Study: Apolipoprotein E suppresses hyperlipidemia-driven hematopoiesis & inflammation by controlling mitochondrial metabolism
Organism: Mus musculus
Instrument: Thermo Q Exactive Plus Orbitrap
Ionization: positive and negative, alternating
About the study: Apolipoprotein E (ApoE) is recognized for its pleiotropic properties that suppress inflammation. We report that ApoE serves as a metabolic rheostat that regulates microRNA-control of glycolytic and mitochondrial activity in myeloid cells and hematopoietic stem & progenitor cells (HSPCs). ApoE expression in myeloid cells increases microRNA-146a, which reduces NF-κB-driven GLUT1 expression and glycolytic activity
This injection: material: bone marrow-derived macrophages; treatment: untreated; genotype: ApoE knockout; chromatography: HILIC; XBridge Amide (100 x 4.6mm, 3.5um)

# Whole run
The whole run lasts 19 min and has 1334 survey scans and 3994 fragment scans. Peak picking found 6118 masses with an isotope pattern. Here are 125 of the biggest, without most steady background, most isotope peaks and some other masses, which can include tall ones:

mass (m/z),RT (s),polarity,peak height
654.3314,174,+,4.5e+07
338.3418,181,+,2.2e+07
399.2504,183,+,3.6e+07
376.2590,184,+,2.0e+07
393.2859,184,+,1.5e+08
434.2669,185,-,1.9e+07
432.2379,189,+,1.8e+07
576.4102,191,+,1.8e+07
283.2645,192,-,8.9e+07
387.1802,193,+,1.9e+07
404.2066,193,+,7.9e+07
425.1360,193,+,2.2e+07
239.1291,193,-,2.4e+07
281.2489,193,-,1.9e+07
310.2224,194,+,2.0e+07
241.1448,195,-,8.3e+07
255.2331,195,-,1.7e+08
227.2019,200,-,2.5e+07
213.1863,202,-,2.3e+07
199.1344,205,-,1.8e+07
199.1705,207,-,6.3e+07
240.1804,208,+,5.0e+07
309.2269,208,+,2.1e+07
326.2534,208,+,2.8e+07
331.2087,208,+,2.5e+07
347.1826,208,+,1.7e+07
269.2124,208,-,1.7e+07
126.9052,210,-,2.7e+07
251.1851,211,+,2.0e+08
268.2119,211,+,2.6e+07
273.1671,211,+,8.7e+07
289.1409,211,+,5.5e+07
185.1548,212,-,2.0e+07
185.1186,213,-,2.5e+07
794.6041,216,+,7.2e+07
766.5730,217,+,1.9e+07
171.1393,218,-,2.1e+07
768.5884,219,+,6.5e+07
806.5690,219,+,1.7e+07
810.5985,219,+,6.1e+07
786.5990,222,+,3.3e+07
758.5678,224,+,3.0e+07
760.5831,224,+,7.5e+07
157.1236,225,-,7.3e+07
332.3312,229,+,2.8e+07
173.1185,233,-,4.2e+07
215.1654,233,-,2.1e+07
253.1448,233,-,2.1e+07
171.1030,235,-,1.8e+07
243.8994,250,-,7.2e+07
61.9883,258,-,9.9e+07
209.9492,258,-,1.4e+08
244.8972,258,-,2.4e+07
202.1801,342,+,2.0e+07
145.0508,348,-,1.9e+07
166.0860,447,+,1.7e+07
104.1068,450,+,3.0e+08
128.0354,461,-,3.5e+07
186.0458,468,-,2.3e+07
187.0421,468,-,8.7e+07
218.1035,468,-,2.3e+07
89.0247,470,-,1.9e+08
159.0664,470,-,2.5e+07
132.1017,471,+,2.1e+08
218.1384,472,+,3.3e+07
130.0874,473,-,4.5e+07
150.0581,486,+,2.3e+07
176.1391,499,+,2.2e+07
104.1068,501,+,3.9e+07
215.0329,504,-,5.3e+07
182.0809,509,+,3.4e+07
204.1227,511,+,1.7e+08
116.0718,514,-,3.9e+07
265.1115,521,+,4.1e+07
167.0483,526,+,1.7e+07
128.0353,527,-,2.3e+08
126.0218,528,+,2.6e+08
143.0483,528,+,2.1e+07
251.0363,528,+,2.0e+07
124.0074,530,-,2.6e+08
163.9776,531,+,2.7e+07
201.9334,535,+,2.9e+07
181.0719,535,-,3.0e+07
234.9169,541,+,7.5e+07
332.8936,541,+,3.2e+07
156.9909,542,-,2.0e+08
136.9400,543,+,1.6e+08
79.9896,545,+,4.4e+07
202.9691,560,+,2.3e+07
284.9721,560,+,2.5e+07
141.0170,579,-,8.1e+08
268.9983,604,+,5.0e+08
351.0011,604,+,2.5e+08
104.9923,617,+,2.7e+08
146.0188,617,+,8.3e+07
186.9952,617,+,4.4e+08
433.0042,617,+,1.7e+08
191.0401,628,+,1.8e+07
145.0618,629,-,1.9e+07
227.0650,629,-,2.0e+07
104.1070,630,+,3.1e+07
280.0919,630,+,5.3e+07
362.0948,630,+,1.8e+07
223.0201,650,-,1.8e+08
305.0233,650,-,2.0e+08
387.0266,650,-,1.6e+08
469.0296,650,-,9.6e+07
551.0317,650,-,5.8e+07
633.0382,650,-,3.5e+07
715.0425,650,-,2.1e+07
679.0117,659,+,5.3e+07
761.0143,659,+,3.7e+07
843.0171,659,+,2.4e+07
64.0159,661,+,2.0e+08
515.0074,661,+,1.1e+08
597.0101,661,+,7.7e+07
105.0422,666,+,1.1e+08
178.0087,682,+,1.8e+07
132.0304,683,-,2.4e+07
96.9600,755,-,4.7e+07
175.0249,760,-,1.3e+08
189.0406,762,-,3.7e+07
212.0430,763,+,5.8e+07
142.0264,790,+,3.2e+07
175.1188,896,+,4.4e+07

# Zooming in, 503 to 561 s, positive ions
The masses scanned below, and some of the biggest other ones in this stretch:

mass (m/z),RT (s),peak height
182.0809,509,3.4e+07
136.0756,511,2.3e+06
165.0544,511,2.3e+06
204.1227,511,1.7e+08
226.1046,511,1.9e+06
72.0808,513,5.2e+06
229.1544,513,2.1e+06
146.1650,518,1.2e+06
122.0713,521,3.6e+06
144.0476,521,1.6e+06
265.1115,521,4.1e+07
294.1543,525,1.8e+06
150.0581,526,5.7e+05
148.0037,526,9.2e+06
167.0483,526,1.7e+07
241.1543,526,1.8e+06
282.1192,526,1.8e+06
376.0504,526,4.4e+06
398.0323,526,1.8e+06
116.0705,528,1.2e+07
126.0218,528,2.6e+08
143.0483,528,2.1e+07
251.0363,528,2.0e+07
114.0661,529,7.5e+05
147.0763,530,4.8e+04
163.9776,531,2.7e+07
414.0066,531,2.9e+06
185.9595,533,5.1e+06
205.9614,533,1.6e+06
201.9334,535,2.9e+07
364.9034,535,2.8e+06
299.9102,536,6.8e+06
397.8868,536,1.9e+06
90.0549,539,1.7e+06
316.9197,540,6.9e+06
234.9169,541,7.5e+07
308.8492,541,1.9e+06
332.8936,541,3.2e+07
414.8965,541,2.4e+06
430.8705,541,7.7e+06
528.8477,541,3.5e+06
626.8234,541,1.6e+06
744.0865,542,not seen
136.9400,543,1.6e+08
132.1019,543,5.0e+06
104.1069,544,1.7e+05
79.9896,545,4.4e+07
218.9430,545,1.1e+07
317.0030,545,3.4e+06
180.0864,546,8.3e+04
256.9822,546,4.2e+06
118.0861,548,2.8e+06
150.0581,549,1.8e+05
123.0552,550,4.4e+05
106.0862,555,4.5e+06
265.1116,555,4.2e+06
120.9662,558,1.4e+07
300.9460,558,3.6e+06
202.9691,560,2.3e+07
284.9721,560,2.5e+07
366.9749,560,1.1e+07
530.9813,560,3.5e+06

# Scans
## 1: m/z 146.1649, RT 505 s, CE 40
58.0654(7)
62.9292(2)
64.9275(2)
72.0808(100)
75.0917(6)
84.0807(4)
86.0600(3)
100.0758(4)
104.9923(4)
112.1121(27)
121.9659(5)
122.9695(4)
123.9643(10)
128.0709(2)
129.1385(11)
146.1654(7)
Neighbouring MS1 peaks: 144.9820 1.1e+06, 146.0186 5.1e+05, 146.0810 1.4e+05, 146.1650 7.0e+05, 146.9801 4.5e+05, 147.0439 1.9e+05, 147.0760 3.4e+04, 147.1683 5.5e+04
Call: [M+H]+, C7H19N3, NCCCCNCCCN, spermidine [level 2] No standard was run, so an isomer is possible. (Organic nitrogen compounds > Organonitrogen compounds).
Fragment ions: 58.0654 C3H8N+ loss of C4H12N2; 72.0808 C4H10N+ (piece *CCCCN); 75.0917 C3H11N2+ loss of C4H9N; 129.1385 C7H17N2+ loss of NH3; 146.1654 C7H20N3+ (precursor)

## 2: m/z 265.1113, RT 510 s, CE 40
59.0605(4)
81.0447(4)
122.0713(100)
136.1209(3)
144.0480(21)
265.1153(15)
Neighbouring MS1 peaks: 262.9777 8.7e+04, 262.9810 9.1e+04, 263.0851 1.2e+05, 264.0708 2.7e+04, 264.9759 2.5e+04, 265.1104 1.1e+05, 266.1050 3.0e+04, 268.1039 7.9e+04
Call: Composition C12H17N4OS+; not identified further. Likely class: Diazines.
Fragment ions: 59.0605 C2H7N2+; 81.0447 C4H5N2+; 122.0713 C6H8N3+; 144.0480 C6H10NOS+

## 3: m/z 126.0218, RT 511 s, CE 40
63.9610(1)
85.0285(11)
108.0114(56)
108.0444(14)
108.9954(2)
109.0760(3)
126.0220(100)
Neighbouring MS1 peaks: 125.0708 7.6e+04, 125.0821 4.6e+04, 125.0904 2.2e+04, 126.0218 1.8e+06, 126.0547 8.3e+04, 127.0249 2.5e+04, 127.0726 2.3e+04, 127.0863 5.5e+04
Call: Taurine, NCCS(=O)(=O)O; C2H7NO3S, [M+H]+. No standard was run. Likely class: Organic sulfonic acids and derivatives.
Fragment ions: 108.0114 C2H6NO2S+ loss of H2O; 126.0220 C2H8NO3S+ (precursor)
Candidates for C2H7NO3S [M+H]+, with the chance of each: Taurine, NCCS(=O)(=O)O 92%; not listed 8%

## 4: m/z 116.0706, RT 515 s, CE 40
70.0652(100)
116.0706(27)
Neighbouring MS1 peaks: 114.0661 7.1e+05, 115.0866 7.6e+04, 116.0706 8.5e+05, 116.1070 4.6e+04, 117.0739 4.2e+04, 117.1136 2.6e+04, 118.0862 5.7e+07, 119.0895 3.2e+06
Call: [M+H]+ of C5H9NO2; probably Proline, O=C(O)C1CCCN1 or a near isomer. Likely class: Carboxylic acids and derivatives.
Fragment ions: 70.0652 C4H8N+ loss of CH2O2; 116.0706 C5H10NO2+ (precursor)
Candidates for C5H9NO2 [M+H]+, with the chance of each: Proline, O=C(O)C1CCCN1 49%; not listed 51%

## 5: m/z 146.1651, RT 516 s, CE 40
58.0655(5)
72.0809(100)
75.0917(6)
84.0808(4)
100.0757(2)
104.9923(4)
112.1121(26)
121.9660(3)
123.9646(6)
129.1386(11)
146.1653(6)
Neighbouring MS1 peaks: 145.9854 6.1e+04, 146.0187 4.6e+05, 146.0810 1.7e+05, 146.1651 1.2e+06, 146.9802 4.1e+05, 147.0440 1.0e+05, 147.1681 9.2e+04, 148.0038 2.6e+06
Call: Putatively spermidine (C7H19N3, [M+H]+): NCCCCNCCCN A positional isomer or stereoisomer could give the same spectrum. Belongs to Organonitrogen compounds.
Fragment ions: 58.0655 C3H8N+ loss of C4H12N2; 72.0809 C4H10N+ (piece *CCCCN); 75.0917 C3H11N2+ loss of C4H9N; 129.1386 C7H17N2+ loss of NH3; 146.1653 C7H20N3+ (precursor)

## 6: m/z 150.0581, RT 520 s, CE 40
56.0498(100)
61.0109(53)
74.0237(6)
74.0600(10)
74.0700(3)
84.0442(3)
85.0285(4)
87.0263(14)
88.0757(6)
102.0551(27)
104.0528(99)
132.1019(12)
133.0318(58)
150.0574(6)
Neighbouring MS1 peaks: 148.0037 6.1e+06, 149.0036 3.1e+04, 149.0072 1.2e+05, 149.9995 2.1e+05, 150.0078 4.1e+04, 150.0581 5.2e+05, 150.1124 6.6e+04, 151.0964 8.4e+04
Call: C5H11NO2S, seen as [M+H]+. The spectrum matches Methionine, CSCCC(N)C(=O)O (MSI level 2). Compound class: Organic acids and derivatives / Carboxylic acids and derivatives.
Fragment ions: 56.0498 C3H6N+ loss of C2H6O2S; 61.0109 C2H5S+ loss of C3H7NO2; 74.0237 C2H4NO2+ loss of C3H8S; 74.0600 C3H8NO+ loss of C2H4OS; 84.0442 C4H6NO+; 85.0285 C4H5O2+; 87.0263 C4H7S+ loss of CH5NO2; 102.0551 C4H8NO2+ loss of CH4S; 104.0528 C4H10NS+ loss of CH2O2; 133.0318 C5H9O2S+ loss of NH3; 150.0574 C5H12NO2S+ (precursor)

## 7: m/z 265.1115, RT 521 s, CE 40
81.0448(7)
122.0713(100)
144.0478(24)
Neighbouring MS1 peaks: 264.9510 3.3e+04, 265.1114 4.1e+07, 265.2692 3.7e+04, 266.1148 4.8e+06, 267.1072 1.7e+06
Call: Composition C12H17N4OS+; not identified further. Likely class: Diazines.
Fragment ions: 81.0448 C4H5N2+; 122.0713 C6H8N3+; 144.0478 C6H10NOS+

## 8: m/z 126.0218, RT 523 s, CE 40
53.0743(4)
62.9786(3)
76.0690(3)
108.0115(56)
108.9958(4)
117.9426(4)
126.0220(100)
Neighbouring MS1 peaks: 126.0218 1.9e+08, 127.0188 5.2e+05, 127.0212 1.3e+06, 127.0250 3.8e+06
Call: [M+H]+ of C2H7NO3S; best candidate, uncertain: Taurine, NCCS(=O)(=O)O. Likely class: Organic sulfonic acids and derivatives.
Fragment ions: 108.0115 C2H6NO2S+ loss of H2O; 108.9958 C2H5O3S+ loss of NH3; 126.0220 C2H8NO3S+ (precursor)
Candidates for C2H7NO3S [M+H]+, with the chance of each: Taurine, NCCS(=O)(=O)O 65%; not listed 35%

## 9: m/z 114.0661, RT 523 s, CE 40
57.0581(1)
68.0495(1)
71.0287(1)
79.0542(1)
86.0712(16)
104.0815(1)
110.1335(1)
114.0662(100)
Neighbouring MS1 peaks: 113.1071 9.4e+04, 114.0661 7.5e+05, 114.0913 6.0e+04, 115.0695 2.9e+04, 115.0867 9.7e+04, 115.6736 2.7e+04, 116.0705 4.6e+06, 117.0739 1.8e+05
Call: [M+H]+ of C4H7N3O; a weak lead is Creatinine, CN1CC(=O)NC1=N or something close to it.
Fragment ions: 86.0712 C3H8N3+ loss of CO; 114.0662 C4H8N3O+ (precursor)
Candidates, with the chance of each: Creatinine, CN1CC(=O)NC1=N as [M+H]+ 26%; Creatine, CN(CC(=O)O)C(=N)N as [M+H-H2O]+ 12%; not listed 62%

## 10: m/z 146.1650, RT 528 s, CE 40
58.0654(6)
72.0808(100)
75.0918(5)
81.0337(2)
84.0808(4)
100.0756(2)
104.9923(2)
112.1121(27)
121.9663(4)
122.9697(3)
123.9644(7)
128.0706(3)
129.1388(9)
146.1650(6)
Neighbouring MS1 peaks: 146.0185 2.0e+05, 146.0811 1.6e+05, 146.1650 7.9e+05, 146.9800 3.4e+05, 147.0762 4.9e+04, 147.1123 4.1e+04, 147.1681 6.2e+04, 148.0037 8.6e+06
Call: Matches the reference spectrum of spermidine. Formula C7H19N3, ion [M+H]+, structure NCCCCNCCCN.
Fragment ions: 58.0654 C3H8N+ loss of C4H12N2; 72.0808 C4H10N+ (piece *CCCCN); 75.0918 C3H11N2+ loss of C4H9N; 129.1388 C7H17N2+ loss of NH3; 146.1650 C7H20N3+ (precursor)

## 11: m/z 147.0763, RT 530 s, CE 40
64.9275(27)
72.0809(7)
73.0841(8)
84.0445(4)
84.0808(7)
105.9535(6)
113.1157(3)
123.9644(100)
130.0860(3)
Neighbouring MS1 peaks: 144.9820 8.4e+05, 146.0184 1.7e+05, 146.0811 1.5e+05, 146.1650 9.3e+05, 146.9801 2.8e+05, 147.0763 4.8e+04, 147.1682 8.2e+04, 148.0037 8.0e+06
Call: Composition C5H11N2O3+; not identified further. Some main peaks are unassigned, so the spectrum may be mixed. The spectrum may be mixed.

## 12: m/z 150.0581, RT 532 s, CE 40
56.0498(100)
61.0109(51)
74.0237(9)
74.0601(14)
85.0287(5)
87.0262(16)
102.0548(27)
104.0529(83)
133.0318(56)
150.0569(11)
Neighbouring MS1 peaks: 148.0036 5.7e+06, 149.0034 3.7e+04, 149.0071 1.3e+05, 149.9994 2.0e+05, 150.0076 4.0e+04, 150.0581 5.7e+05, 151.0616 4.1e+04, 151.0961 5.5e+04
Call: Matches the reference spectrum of Methionine. Formula C5H11NO2S, ion [M+H]+, structure CSCCC(N)C(=O)O. (Organic acids and derivatives > Carboxylic acids and derivatives).
Fragment ions: 56.0498 C3H6N+ loss of C2H6O2S; 61.0109 C2H5S+ loss of C3H7NO2; 74.0237 C2H4NO2+ loss of C3H8S; 74.0601 C3H8NO+ loss of C2H4OS; 85.0287 C4H5O2+; 87.0262 C4H7S+ loss of CH5NO2; 102.0548 C4H8NO2+ loss of CH4S; 104.0529 C4H10NS+ loss of CH2O2; 133.0318 C5H9O2S+ loss of NH3; 150.0569 C5H12NO2S+ (precursor)

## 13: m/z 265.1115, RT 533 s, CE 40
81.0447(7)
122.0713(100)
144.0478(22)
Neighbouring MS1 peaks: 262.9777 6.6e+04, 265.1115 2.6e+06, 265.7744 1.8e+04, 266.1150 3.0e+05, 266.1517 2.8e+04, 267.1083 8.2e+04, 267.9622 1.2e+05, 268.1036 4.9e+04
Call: Composition C12H17N4OS+; not identified further. Likely class: Diazines.
Fragment ions: 81.0447 C4H5N2+; 122.0713 C6H8N3+; 144.0478 C6H10NOS+

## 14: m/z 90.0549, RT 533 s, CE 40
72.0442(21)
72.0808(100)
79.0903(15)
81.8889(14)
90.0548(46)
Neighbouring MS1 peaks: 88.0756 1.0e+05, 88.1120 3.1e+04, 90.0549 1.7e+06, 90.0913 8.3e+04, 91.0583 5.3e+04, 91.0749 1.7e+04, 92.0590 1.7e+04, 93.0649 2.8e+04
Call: Ion formula probably C3H8NO2+. Some main peaks are unassigned, so the spectrum may be mixed.

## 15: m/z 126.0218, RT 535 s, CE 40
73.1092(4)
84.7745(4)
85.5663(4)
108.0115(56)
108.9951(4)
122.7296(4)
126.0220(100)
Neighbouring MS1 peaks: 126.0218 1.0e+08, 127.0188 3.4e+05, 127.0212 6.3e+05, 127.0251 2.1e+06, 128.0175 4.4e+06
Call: Taurine, NCCS(=O)(=O)O; C2H7NO3S, [M+H]+. No standard was run. Likely class: Organic sulfonic acids and derivatives.
Fragment ions: 108.0115 C2H6NO2S+ loss of H2O; 108.9951 C2H5O3S+ loss of NH3; 126.0220 C2H8NO3S+ (precursor)
Candidates for C2H7NO3S [M+H]+, with the chance of each: Taurine, NCCS(=O)(=O)O 93%; not listed 7%

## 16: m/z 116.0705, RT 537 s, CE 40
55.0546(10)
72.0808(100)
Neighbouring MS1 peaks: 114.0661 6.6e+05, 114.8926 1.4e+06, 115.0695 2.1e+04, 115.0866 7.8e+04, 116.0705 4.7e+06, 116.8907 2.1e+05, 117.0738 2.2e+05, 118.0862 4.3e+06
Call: Composition C5H10NO2+; not identified further.
Fragment ions: 55.0546 C4H7+ loss of CH3NO2; 72.0808 C4H10N+ loss of CO2

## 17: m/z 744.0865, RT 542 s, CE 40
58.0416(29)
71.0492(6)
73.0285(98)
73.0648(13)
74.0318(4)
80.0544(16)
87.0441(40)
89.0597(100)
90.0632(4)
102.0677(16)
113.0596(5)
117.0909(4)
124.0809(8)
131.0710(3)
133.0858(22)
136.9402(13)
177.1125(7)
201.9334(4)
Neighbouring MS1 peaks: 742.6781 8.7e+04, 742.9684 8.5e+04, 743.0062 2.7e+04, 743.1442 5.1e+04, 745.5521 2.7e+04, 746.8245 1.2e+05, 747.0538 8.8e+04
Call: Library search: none. Formula: undetermined. Small ions: 133.0858 C6H13O3+, 89.0597 C4H9O2+, 87.0441 C4H7O2+, 73.0648 C4H9O+, 73.0285 C3H5O2+, 71.0492 C4H7O+.

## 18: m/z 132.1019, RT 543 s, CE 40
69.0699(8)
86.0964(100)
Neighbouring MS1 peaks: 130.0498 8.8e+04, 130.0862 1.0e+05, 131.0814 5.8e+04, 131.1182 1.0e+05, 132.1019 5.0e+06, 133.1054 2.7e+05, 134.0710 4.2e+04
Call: [M+H]+ of C6H13NO2; a weak lead is Isoleucine, CCC(C)C(N)C(=O)O or something close to it. Likely class: Carboxylic acids and derivatives.
Fragment ions: 69.0699 C5H9+ loss of CH5NO2; 86.0964 C5H12N+ loss of CH2O2
Candidates for C6H13NO2 [M+H]+, with the chance of each: Isoleucine, CCC(C)C(N)C(=O)O 32%; Leucine, CC(C)CC(N)C(=O)O 9%; Norleucine, CCCCC(N)C(=O)O 3%; not listed 56%

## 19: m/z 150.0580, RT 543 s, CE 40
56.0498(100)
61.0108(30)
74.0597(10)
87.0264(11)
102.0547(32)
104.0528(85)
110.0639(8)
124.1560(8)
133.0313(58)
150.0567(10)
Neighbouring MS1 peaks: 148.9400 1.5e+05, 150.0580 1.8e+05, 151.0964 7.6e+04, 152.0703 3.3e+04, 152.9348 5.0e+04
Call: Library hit: Methionine; C5H11NO2S; [M+H]+; CSCCC(N)C(=O)O. A positional isomer or stereoisomer could give the same spectrum. Compound class: Organic acids and derivatives / Carboxylic acids and derivatives.
Fragment ions: 56.0498 C3H6N+ loss of C2H6O2S; 61.0108 C2H5S+ loss of C3H7NO2; 74.0597 C3H8NO+ loss of C2H4OS; 87.0264 C4H7S+ loss of CH5NO2; 102.0547 C4H8NO2+ loss of CH4S; 104.0528 C4H10NS+ loss of CH2O2; 133.0313 C5H9O2S+ loss of NH3

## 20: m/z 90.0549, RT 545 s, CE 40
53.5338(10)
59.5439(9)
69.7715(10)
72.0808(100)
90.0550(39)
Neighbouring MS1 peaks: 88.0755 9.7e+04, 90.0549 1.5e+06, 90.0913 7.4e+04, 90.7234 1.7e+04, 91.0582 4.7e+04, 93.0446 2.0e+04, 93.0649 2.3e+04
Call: Composition C3H8NO2+; not identified further. A better scan would help confirm this. Some main peaks are unassigned, so the spectrum may be mixed.

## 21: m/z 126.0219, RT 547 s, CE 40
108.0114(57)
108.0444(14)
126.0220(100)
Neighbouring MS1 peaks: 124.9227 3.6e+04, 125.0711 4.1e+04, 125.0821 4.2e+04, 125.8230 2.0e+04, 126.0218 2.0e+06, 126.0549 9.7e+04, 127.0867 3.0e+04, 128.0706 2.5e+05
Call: Taurine, NCCS(=O)(=O)O; C2H7NO3S, [M+H]+. No standard was run. Likely class: Organic sulfonic acids and derivatives.
Fragment ions: 108.0114 C2H6NO2S+ loss of H2O; 126.0220 C2H8NO3S+ (precursor)
Candidates for C2H7NO3S [M+H]+, with the chance of each: Taurine, NCCS(=O)(=O)O 90%; not listed 10%

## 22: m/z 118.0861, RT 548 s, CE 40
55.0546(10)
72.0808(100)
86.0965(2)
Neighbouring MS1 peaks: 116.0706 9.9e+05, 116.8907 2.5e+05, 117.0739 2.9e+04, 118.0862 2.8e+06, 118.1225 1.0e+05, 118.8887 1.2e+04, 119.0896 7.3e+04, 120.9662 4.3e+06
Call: Composition C5H12NO2+; not identified further. Likely class: Carboxylic acids and derivatives.
Fragment ions: 55.0546 C4H7+ loss of CH5NO2; 72.0808 C4H10N+ loss of CH2O2

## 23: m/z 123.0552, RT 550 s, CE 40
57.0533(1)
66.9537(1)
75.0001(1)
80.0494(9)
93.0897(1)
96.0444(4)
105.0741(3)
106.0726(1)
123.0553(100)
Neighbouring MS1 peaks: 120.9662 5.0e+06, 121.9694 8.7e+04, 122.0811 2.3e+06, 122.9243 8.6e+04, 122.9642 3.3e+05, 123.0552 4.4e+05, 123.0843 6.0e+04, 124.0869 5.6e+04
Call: [M+H]+ of C6H6N2O, probably Nicotinamide, NC(=O)c1cccnc1. Likely class: Pyridines and derivatives. A better scan would help confirm this. The spectrum may be mixed.
Fragment ions: 80.0494 C5H6N+ loss of HNCO; 96.0444 C5H6NO+ loss of HCN; 123.0553 C6H7N2O+ (precursor)
Candidates for C6H6N2O [M+H]+, with the chance of each: Nicotinamide, NC(=O)c1cccnc1 88%; not listed 12%

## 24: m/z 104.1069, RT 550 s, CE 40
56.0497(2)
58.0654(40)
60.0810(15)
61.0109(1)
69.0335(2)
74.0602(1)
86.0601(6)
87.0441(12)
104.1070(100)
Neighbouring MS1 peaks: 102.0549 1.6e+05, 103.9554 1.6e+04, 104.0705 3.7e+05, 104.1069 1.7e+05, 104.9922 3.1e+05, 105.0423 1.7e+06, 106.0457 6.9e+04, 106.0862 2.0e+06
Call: [M]+ of C5H14NO; probably Choline, C[N+](C)(C)CCO or a near isomer. The spectrum may be mixed.
Fragment ions: 56.0497 C3H6N+; 58.0654 C3H8N+ loss of C2H6O; 60.0810 C3H10N+ loss of C2H4O; 104.1070 C5H14NO+ (precursor)
Candidates for C5H14NO [M]+, with the chance of each: Choline, C[N+](C)(C)CCO 47%; not listed 53%

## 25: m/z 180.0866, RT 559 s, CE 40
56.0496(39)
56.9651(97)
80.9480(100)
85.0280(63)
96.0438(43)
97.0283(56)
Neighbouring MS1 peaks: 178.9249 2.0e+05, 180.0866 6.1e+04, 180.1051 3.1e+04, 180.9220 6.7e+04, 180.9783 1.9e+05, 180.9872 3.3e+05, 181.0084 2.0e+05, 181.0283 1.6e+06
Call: Composition C6H14NO5+; not identified further. A better scan would help confirm this.
Fragment ions: 56.0496 C3H6N+; 85.0280 C4H5O2+; 96.0438 C5H6NO+; 97.0283 C5H5O2+
Candidates for C6H13NO5 [M+H]+, with the chance of each: 2-amino-6-(hydroxymethyl)oxane-3,4,5-triol, NC1OC(CO)C(O)C(O)C1O 10%; not listed 90%

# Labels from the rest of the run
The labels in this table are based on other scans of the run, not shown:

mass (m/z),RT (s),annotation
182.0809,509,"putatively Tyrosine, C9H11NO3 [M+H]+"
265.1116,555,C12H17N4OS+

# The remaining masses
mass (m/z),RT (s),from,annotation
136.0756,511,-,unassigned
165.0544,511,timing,probably [M+H-NH3]+ of the molecule that gives 182.0809 (putatively Tyrosine)
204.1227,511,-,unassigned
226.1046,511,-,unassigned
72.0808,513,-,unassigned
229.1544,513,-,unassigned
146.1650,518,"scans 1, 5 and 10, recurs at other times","putatively spermidine, C7H19N3 [M+H]+ (perhaps background, or a peak's tail)"
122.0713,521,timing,probably an in-source fragment of the molecule that gives 265.1115 (C12H17N4OS+)
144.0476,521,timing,probably an in-source fragment of the molecule that gives 265.1115 (C12H17N4OS+)
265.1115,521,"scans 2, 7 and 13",C12H17N4OS+
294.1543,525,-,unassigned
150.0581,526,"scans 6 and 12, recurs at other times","putatively Methionine, C5H11NO2S [M+H]+ (perhaps background, or a peak's tail)"
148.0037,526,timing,probably [M+Na]+ of the molecule that gives 126.0218 (Taurine)
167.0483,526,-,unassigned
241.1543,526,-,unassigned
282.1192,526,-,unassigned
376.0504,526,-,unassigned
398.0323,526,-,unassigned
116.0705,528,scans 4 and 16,"likely Proline or an isomer, C5H9NO2 [M+H]+"
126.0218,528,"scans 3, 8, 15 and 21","Taurine, C2H7NO3S [M+H]+"
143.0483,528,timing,probably [M+NH4]+ of the molecule that gives 126.0218 (Taurine)
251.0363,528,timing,probably [2M+H]+ of the molecule that gives 126.0218 (Taurine)
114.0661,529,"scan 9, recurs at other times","tentatively Creatinine or an isomer, C4H7N3O [M+H]+ (perhaps background, or a peak's tail)"
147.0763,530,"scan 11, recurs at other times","probably C5H11N2O3+ (the spectrum may be mixed) (perhaps background, or a peak's tail)"
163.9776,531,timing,probably [M+K]+ of the molecule that gives 126.0218 (Taurine)
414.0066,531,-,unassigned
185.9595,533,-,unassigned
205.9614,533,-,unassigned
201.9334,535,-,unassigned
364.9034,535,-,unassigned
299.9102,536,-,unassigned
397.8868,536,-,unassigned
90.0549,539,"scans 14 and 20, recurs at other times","tentatively C3H8NO2+ (the spectrum may be mixed) (perhaps background, or a peak's tail)"
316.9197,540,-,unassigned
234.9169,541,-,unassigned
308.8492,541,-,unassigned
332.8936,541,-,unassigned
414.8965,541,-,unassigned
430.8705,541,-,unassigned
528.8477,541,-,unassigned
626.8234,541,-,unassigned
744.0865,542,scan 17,unassigned
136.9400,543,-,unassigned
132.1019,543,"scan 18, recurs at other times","tentatively Isoleucine or an isomer, C6H13NO2 [M+H]+ (perhaps background, or a peak's tail)"
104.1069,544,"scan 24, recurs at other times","likely Choline or an isomer, C5H14NO [M]+ (the spectrum may be mixed) (perhaps background, or a peak's tail)"
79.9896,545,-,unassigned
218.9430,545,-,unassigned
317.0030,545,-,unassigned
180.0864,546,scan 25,probably C6H14NO5+
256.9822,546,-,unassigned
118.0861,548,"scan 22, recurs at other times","C5H12NO2+ (perhaps background, or a peak's tail)"
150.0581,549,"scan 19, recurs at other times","putatively Methionine, C5H11NO2S [M+H]+ (perhaps background, or a peak's tail)"
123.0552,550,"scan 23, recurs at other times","likely Nicotinamide, C6H6N2O [M+H]+ (the spectrum may be mixed) (perhaps background, or a peak's tail)"
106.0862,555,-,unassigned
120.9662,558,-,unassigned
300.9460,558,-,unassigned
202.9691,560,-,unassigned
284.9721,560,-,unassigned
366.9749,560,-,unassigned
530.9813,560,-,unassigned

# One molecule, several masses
- At 509 s, 2 masses probably come from one molecule, putatively Tyrosine (C9H11NO3): 182.0809 [M+H]+ and 165.0544 [M+H-NH3]+.
- At 528 s, 5 masses probably come from one molecule, Taurine (C2H7NO3S): 126.0218 [M+H]+, 148.0037 [M+Na]+, 143.0483 [M+NH4]+, 163.9776 [M+K]+ and 251.0363 [2M+H]+.